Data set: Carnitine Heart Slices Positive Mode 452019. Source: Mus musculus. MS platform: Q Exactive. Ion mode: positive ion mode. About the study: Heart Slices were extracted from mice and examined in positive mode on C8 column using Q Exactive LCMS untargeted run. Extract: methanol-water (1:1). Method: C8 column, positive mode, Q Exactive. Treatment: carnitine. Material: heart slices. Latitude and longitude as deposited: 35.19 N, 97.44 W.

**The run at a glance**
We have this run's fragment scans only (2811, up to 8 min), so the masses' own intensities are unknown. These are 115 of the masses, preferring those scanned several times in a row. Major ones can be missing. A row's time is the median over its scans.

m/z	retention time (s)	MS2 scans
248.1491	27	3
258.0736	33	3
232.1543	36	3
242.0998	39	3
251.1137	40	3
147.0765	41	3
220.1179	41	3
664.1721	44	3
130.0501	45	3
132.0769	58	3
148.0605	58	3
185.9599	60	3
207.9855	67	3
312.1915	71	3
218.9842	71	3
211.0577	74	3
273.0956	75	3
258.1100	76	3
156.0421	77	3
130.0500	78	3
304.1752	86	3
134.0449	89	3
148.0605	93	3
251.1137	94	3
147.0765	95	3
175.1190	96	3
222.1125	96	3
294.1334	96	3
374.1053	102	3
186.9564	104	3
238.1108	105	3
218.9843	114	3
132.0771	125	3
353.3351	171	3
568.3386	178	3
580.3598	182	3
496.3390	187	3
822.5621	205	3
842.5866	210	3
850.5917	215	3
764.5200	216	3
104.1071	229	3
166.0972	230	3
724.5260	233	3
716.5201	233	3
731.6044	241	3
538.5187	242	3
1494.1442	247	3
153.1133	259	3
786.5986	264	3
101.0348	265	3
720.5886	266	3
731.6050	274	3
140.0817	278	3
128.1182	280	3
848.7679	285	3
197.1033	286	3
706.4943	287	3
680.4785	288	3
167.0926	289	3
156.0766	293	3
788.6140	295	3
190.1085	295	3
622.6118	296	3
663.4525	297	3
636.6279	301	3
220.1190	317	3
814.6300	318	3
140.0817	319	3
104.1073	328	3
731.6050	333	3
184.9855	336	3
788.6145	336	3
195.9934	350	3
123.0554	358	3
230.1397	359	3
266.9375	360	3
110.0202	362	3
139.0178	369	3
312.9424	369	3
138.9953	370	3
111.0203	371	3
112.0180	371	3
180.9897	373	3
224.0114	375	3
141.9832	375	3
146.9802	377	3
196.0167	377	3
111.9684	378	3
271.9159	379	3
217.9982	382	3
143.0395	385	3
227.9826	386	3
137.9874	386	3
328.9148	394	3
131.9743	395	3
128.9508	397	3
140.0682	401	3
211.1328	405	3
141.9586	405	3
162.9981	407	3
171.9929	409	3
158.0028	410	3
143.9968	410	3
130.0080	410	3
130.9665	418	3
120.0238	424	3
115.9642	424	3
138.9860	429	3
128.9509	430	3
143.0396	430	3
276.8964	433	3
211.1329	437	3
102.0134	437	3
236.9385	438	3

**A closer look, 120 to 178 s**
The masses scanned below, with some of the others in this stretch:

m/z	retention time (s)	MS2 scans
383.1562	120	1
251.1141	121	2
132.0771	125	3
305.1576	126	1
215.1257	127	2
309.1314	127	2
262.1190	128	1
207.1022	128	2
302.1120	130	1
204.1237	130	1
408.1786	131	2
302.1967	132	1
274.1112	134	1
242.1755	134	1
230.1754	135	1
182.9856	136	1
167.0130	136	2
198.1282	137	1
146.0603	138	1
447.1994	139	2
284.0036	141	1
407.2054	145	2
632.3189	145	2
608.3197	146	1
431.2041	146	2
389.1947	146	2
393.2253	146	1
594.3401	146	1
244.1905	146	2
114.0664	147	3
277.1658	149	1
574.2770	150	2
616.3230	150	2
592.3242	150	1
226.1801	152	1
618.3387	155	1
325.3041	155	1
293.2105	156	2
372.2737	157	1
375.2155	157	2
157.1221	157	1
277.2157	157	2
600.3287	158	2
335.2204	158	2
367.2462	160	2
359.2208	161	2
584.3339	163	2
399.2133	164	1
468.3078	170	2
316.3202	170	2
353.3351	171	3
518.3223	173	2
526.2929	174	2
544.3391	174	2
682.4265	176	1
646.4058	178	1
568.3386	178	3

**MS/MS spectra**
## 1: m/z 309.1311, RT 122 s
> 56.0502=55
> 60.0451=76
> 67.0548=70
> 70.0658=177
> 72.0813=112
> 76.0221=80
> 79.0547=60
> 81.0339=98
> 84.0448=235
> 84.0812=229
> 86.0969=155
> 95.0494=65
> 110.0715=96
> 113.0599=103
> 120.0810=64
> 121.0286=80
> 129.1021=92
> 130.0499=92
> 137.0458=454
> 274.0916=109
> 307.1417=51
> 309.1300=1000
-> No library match. Formula: undetermined. Low-mass fragments fit 130.0499 C5H8NO3+, 120.0810 C8H10N+, 113.0599 C6H9O2+, 110.0715 C5H8N3+, 95.0494 C6H7O+, 86.0969 C5H12N+, 84.0812 C5H10N+, 84.0448 C4H6NO+, 81.0339 C5H5O+, 79.0547 C6H7+, 72.0813 C4H10N+, 70.0658 C4H8N+, 67.0548 C5H7+, 60.0451 C2H6NO+, 56.0502 C3H6N+. Possible markers: 110.0715 (histidine immonium), 84.0812 (lysine or pipecolate immonium), 84.0448 (glutamate or glutamine fragment).

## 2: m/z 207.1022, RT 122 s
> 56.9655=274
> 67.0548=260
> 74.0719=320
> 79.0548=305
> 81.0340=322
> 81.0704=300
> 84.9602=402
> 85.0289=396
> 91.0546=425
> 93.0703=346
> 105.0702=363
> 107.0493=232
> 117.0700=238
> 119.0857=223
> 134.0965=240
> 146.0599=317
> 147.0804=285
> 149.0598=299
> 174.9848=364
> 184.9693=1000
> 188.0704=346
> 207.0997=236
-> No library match. Formula: undetermined. Low-mass fragments fit 134.0965 C9H12N+, 119.0857 C9H11+, 117.0700 C9H9+, 107.0493 C7H7O+, 105.0702 C8H9+, 93.0703 C7H9+, 91.0546 C7H7+, 85.0289 C4H5O2+, 81.0704 C6H9+, 81.0340 C5H5O+, 79.0548 C6H7+, 74.0719 C2H8N3+, 67.0548 C5H7+. Possible markers: 91.0546 (benzyl or tropylium).

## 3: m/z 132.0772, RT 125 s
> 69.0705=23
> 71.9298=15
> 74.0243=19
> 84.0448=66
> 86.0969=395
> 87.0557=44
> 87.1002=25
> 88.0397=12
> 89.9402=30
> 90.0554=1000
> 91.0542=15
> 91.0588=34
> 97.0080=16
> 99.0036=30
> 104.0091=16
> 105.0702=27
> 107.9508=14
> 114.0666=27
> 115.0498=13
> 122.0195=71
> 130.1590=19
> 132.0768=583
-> Likely Creatine, CN(CC(=O)O)C(=N)N (C4H9N3O2, [M+H]+). Confidence 0.81. Likely class: Carboxylic acids and derivatives.
Peak assignments:
  132.0768: C4H10N3O2+ precursor
  90.0554: C3H8NO2+ (CH2N2 lost)
  87.0557: C3H7N2O+ (CH3NO lost)
Structure candidates for C4H9N3O2 [M+H]+, most likely first:
  Creatine, CN(CC(=O)O)C(=N)N, p=81%
  something else, p=19%

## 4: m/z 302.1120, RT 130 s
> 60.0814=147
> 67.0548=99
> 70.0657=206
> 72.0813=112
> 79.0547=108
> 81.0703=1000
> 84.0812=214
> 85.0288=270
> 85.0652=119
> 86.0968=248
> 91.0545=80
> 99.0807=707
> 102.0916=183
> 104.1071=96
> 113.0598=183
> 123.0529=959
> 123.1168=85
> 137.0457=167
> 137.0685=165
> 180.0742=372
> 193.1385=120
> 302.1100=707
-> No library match. Formula: undetermined. Low-mass fragments fit 123.1168 C9H15+, 104.1071 C5H14NO+, 102.0916 C5H12NO+, 99.0807 C6H11O+, 91.0545 C7H7+, 86.0968 C5H12N+, 85.0652 C5H9O+, 85.0288 C4H5O2+, 84.0812 C5H10N+, 81.0703 C6H9+, 79.0547 C6H7+, 72.0813 C4H10N+, 70.0657 C4H8N+, 67.0548 C5H7+, 60.0814 C3H10N+. Possible markers: 85.0288 (the acylcarnitine marker), 84.0812 (lysine or pipecolate immonium), 70.0657 (proline immonium).

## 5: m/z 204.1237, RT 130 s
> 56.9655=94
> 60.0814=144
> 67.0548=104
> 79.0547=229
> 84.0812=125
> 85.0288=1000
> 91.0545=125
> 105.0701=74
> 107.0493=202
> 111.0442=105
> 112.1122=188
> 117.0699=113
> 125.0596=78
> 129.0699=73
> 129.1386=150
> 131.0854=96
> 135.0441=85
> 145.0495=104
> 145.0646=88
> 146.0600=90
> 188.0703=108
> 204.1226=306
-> Tentative composition C9H18NO4+. A better scan would help confirm this. Confidence 0.89.
Peak assignments:
  204.1226: C9H18NO4+ precursor
  145.0495: C6H9O4+ (C3H9N lost)
  125.0596: C7H9O2+
  112.1122: C7H14N+ (C2H4O4 lost)
  111.0442: C6H7O2+
  107.0493: C7H7O+
  105.0701: C8H9+
  91.0545: C7H7+
  85.0288: C4H5O2+
  84.0812: C5H10N+
  79.0547: C6H7+
  67.0548: C5H7+
  60.0814: C3H10N+

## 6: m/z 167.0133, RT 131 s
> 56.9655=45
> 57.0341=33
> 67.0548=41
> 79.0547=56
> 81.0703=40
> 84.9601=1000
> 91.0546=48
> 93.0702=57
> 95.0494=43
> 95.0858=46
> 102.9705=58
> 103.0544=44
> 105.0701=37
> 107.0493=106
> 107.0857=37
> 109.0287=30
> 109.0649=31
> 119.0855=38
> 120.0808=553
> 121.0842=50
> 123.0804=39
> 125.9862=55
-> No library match. Formula: undetermined.

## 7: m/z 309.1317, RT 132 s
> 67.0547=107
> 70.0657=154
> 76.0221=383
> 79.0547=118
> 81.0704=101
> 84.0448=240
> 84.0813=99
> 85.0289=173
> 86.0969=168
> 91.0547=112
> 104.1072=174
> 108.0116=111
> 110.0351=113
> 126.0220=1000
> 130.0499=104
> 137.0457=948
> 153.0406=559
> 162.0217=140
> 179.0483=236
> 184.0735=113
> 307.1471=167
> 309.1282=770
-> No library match. Formula: undetermined. Low-mass fragments fit 130.0499 C5H8NO3+, 110.0351 C4H4N3O+, 104.1072 C5H14NO+, 91.0547 C7H7+, 86.0969 C5H12N+, 85.0289 C4H5O2+, 84.0813 C5H10N+, 84.0448 C4H6NO+, 81.0704 C6H9+, 79.0547 C6H7+, 70.0657 C4H8N+, 67.0547 C5H7+. Possible markers: 104.1072 (choline), 84.0448 (glutamate or glutamine fragment), 70.0657 (proline immonium).

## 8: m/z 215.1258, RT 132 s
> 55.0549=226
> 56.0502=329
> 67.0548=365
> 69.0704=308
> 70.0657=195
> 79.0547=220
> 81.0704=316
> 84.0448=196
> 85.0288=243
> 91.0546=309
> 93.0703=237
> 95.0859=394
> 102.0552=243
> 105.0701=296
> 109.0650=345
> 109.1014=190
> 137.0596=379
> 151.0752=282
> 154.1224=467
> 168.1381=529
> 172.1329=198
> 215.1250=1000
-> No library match. Formula: undetermined. Low-mass fragments fit 70.0657 C4H8N+, 56.0502 C3H6N+. Possible markers: 70.0657 (proline immonium).

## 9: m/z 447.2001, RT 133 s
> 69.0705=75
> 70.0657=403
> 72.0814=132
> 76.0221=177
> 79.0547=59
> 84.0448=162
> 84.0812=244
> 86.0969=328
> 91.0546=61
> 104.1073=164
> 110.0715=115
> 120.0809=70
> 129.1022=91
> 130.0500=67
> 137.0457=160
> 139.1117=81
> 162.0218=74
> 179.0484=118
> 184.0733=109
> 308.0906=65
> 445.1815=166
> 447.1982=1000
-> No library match. Formula: undetermined. Low-mass fragments fit 130.0500 C5H8NO3+, 120.0809 C8H10N+, 110.0715 C5H8N3+, 104.1073 C5H14NO+, 91.0546 C7H7+, 86.0969 C5H12N+, 84.0812 C5H10N+, 84.0448 C4H6NO+, 79.0547 C6H7+, 72.0814 C4H10N+, 70.0657 C4H8N+, 69.0705 C5H9+. Possible markers: 120.0809 (phenylalanine immonium), 110.0715 (histidine immonium), 104.1073 (choline).

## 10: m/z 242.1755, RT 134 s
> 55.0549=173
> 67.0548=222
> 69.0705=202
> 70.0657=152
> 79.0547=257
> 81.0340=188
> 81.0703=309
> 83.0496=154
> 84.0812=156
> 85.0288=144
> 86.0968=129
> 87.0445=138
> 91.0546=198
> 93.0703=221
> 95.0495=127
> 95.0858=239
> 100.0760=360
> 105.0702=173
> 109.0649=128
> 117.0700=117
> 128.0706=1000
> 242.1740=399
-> Tentative composition C13H24NO3+. Confidence 0.83.
Peak assignments:
  242.1740: C13H24NO3+ precursor
  128.0706: C6H10NO2+
  117.0700: C9H9+
  109.0649: C7H9O+
  105.0702: C8H9+
  100.0760: C5H10NO+
  95.0858: C7H11+
  95.0495: C6H7O+
  93.0703: C7H9+
  91.0546: C7H7+
  87.0445: C4H7O2+
  86.0968: C5H12N+
  85.0288: C4H5O2+
  84.0812: C5H10N+
  83.0496: C5H7O+
  81.0703: C6H9+
  81.0340: C5H5O+
  79.0547: C6H7+
  70.0657: C4H8N+
  69.0705: C5H9+
  67.0548: C5H7+
  55.0549: C4H7+

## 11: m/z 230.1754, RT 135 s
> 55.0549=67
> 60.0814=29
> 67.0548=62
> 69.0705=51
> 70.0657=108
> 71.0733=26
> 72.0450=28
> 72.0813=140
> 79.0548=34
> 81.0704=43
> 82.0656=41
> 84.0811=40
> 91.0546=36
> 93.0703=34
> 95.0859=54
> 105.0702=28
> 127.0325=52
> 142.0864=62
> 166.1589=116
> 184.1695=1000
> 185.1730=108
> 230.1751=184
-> Likely formula C12H23NO3 ([M+H]+, ion C12H24NO3+). Confidence 0.83. Likely class: Carboxylic acids and derivatives.
Peak assignments:
  230.1751: C12H24NO3+ precursor
  184.1695: C11H22NO+ (CH2O2 lost)
  166.1589: C11H20N+ (CH2O2 + H2O lost)
  142.0864: C7H12NO2+ (C5H12O lost)
  95.0859: C7H11+
  82.0656: C5H8N+
  81.0704: C6H9+
  72.0813: C4H10N+
  70.0657: C4H8N+
  69.0705: C5H9+
  67.0548: C5H7+
  55.0549: C4H7+

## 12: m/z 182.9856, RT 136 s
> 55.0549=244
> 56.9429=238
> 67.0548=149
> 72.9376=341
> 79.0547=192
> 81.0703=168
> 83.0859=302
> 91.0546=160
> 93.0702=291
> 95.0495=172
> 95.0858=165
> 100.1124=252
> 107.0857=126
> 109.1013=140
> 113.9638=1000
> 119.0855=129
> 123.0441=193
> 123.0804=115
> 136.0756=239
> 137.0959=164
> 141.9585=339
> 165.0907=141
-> Reads as iron adduct ion (FeC5H7N2O2+). A better scan would help confirm this. Confidence 0.90.

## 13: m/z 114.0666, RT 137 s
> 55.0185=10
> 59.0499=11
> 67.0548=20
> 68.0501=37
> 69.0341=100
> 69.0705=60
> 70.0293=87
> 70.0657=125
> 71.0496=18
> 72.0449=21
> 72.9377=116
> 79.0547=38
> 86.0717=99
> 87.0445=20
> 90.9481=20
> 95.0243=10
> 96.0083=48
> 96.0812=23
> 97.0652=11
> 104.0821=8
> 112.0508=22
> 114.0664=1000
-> The ion is C4H8N3O+. A better scan would help confirm this.

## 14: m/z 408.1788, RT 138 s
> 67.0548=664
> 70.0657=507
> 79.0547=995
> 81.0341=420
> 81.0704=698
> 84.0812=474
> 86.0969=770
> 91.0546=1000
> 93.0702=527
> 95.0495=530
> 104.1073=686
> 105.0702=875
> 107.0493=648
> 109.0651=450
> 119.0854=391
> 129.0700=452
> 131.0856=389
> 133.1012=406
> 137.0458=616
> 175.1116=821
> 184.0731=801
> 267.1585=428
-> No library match. Formula candidates: C24H26NO5+, score 0.51. If right, neutral C24H25NO5, [M+H]+. If C24H26NO5+: assigned ions: 175.1116 C12H15O+, 133.1012 C10H13+, 131.0856 C10H11+, 129.0700 C10H9+, 119.0854 C9H11+, 109.0651 C7H9O+, 107.0493 C7H7O+, 105.0702 C8H9+, 104.1073 C5H14NO+, 95.0495 C6H7O+, 93.0702 C7H9+, 91.0546 C7H7+, 86.0969 C5H12N+, 84.0812 C5H10N+, 81.0704 C6H9+, 81.0341 C5H5O+, 79.0547 C6H7+, 70.0657 C4H8N+, 67.0548 C5H7+.

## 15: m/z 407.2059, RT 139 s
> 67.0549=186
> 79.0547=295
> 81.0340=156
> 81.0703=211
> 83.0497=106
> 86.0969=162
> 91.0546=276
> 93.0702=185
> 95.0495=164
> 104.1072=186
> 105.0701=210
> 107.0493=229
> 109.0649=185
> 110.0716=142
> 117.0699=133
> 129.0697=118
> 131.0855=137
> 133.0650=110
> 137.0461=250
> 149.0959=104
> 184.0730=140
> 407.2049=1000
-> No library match. Formula candidates: C23H27N4O3+, score 0.17. Low-mass fragments fit 137.0461 C5H5N4O+, 131.0855 C10H11+, 129.0697 C10H9+, 117.0699 C9H9+, 110.0716 C5H8N3+, 109.0649 C7H9O+, 107.0493 C7H7O+, 105.0701 C8H9+, 104.1072 C5H14NO+, 95.0495 C6H7O+, 93.0702 C7H9+, 91.0546 C7H7+, 86.0969 C5H12N+, 83.0497 C5H7O+, 81.0703 C6H9+, 81.0340 C5H5O+, 79.0547 C6H7+, 67.0549 C5H7+. Possible markers: 110.0716 (histidine immonium), 104.1072 (choline), 91.0546 (benzyl or tropylium).

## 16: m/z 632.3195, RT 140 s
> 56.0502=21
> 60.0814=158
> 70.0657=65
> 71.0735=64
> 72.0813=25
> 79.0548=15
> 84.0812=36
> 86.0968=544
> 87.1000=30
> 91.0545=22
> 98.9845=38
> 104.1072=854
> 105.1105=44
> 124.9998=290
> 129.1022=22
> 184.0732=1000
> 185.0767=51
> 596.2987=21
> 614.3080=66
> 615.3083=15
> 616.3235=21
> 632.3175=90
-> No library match. Formula candidates: C30H51NO11P+, score 0.56. If C30H51NO11P+: peaks explained: 614.3080 C30H49NO10P+, 184.0732 C5H15NO4P+, 124.9998 C2H6O4P+, 104.1072 C5H14NO+, 86.0968 C5H12N+, 70.0657 C4H8N+, 60.0814 C3H10N+.

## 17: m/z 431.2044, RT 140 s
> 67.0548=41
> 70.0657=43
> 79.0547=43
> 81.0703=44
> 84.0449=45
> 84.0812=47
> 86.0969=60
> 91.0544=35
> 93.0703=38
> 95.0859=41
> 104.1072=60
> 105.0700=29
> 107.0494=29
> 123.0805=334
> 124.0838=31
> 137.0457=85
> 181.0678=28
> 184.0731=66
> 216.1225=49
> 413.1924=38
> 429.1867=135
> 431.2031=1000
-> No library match. Formula: undetermined. Low-mass fragments fit 107.0494 C7H7O+, 105.0700 C8H9+, 104.1072 C5H14NO+, 95.0859 C7H11+, 93.0703 C7H9+, 91.0544 C7H7+, 86.0969 C5H12N+, 84.0812 C5H10N+, 84.0449 C4H6NO+, 81.0703 C6H9+, 79.0547 C6H7+, 70.0657 C4H8N+, 67.0548 C5H7+. Possible markers: 104.1072 (choline).

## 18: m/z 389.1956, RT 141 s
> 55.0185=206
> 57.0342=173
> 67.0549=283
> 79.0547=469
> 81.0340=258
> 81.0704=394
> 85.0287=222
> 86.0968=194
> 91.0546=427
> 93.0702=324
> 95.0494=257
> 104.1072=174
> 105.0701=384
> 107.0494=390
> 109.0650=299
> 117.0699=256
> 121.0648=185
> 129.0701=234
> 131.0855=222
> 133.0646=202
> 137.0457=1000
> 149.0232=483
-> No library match. Formula: undetermined. Low-mass fragments fit 131.0855 C10H11+, 129.0701 C10H9+, 117.0699 C9H9+, 109.0650 C7H9O+, 107.0494 C7H7O+, 105.0701 C8H9+, 104.1072 C5H14NO+, 95.0494 C6H7O+, 93.0702 C7H9+, 91.0546 C7H7+, 86.0968 C5H12N+, 85.0287 C4H5O2+, 81.0704 C6H9+, 81.0340 C5H5O+, 79.0547 C6H7+, 67.0549 C5H7+, 57.0342 C3H5O+, 55.0185 C3H3O+. Possible markers: 104.1072 (choline), 91.0546 (benzyl or tropylium).

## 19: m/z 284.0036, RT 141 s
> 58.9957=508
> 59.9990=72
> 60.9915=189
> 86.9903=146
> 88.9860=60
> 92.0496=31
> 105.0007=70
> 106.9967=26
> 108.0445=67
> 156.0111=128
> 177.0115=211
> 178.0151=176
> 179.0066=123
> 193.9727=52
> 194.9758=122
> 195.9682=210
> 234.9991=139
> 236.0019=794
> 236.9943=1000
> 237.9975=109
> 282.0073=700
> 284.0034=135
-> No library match. Formula: undetermined. Mass differences fit CH4S to 236.0019.

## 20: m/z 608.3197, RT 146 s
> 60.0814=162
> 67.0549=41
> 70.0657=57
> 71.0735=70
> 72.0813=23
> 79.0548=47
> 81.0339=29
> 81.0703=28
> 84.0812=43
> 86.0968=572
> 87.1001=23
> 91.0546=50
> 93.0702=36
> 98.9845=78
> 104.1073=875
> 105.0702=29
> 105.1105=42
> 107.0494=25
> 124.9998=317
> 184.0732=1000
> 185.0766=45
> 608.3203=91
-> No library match. Formula candidates: C28H51NO11P+, score 0.51. If right, neutral C28H50NO11P, [M+H]+. If C28H51NO11P+: fragments: 184.0732 C5H15NO4P+, 124.9998 C2H6O4P+, 104.1073 C5H14NO+, 98.9845 H4O4P+, 91.0546 C7H7+, 86.0968 C5H12N+, 84.0812 C5H10N+, 79.0548 C6H7+, 70.0657 C4H8N+, 67.0549 C5H7+, 60.0814 C3H10N+.

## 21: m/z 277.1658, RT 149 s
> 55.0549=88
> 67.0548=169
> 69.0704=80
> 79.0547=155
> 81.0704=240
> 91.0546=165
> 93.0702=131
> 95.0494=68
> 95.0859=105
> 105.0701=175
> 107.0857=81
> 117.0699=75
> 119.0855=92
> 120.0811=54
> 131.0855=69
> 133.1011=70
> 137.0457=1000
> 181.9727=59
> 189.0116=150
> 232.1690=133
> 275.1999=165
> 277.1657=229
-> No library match. Formula candidates: C14H21N4O2+, score 0.20. Low-mass fragments fit 133.1011 C10H13+, 131.0855 C10H11+, 120.0811 C8H10N+, 119.0855 C9H11+, 117.0699 C9H9+, 107.0857 C8H11+, 105.0701 C8H9+, 95.0859 C7H11+, 81.0704 C6H9+, 69.0704 C5H9+, 67.0548 C5H7+, 55.0549 C4H7+.

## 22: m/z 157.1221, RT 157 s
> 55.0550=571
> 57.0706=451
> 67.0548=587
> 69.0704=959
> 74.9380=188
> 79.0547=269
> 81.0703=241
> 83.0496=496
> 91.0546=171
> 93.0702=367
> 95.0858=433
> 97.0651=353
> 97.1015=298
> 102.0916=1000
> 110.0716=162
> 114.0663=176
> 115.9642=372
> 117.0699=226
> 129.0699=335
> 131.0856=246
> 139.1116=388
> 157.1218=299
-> Likely formula C9H16O2 ([M+H]+, ion C9H17O2+). Confidence 0.92.
Peak assignments:
  157.1218: C9H17O2+ precursor
  139.1116: C9H15O+ (H2O lost)
  97.1015: C7H13+ (C2H4O2 lost)
  97.0651: C6H9O+ (C3H8O lost)
  95.0858: C7H11+ (C2H6O2 lost)
  93.0702: C7H9+
  91.0546: C7H7+
  83.0496: C5H7O+ (C4H10O lost)
  81.0703: C6H9+ (C3H8O2 lost)
  79.0547: C6H7+
  69.0704: C5H9+ (C4H8O2 lost)
  67.0548: C5H7+ (C4H10O2 lost)
  57.0706: C4H9+
  55.0550: C4H7+

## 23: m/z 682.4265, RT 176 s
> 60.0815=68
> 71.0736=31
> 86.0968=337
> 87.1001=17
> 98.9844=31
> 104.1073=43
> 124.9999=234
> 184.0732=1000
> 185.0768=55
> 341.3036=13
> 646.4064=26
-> Tentative composition C33H65NO11P+. This ion alone may not settle the call. Confidence 0.62.
Peak assignments:
  184.0732: C5H15NO4P+
  124.9999: C2H6O4P+
  104.1073: C5H14NO+
  86.0968: C5H12N+
  60.0815: C3H10N+

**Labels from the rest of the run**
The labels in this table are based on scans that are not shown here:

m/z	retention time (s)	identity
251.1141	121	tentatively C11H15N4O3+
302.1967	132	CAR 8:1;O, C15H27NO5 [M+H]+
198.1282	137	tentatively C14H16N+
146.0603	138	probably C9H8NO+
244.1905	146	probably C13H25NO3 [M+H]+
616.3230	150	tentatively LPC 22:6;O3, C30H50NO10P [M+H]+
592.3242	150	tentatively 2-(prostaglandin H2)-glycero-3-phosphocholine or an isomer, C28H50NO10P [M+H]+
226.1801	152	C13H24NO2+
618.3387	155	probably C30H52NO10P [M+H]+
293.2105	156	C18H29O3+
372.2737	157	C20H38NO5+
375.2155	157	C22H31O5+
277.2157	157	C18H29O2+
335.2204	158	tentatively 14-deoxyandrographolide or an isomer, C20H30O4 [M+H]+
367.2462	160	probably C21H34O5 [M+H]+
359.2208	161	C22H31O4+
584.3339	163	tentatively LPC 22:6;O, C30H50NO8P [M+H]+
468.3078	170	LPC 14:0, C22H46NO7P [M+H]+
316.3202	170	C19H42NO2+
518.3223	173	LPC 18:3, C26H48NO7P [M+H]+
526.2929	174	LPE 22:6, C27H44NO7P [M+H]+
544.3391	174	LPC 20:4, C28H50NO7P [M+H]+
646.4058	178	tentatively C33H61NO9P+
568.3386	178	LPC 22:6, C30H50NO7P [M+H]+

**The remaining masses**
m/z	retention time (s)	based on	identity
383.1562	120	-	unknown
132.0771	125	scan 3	likely Creatine, C4H9N3O2 [M+H]+
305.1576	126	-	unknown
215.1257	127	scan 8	unknown
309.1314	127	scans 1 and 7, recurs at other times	unknown (perhaps background, or a peak's tail)
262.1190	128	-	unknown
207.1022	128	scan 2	unknown
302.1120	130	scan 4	unknown
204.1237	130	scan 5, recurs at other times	tentatively C9H18NO4+ (perhaps background, or a peak's tail)
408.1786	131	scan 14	unknown
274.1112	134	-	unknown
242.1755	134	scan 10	tentatively C13H24NO3+
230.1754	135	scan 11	probably C12H23NO3 [M+H]+
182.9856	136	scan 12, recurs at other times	probably an iron adduct ion (perhaps background, or a peak's tail)
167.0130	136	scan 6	unknown
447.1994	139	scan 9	unknown
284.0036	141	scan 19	unknown
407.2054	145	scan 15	unknown
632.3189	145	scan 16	unknown
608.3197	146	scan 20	unknown
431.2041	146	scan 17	unknown
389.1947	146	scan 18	unknown
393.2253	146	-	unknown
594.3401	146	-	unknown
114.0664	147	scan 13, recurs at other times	probably C4H8N3O+ (perhaps background, or a peak's tail)
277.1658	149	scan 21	unknown
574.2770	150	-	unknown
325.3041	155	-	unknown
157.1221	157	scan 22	probably C9H16O2 [M+H]+
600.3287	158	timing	probably [M+H-H2O]+ of the molecule that gives 618.3387 (C30H52NO10P)
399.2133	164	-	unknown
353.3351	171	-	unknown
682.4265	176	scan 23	tentatively C33H65NO11P+

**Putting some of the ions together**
- At 155 s, 2 masses probably come from one molecule, C30H52NO10P: 618.3387 [M+H]+ and 600.3287 [M+H-H2O]+.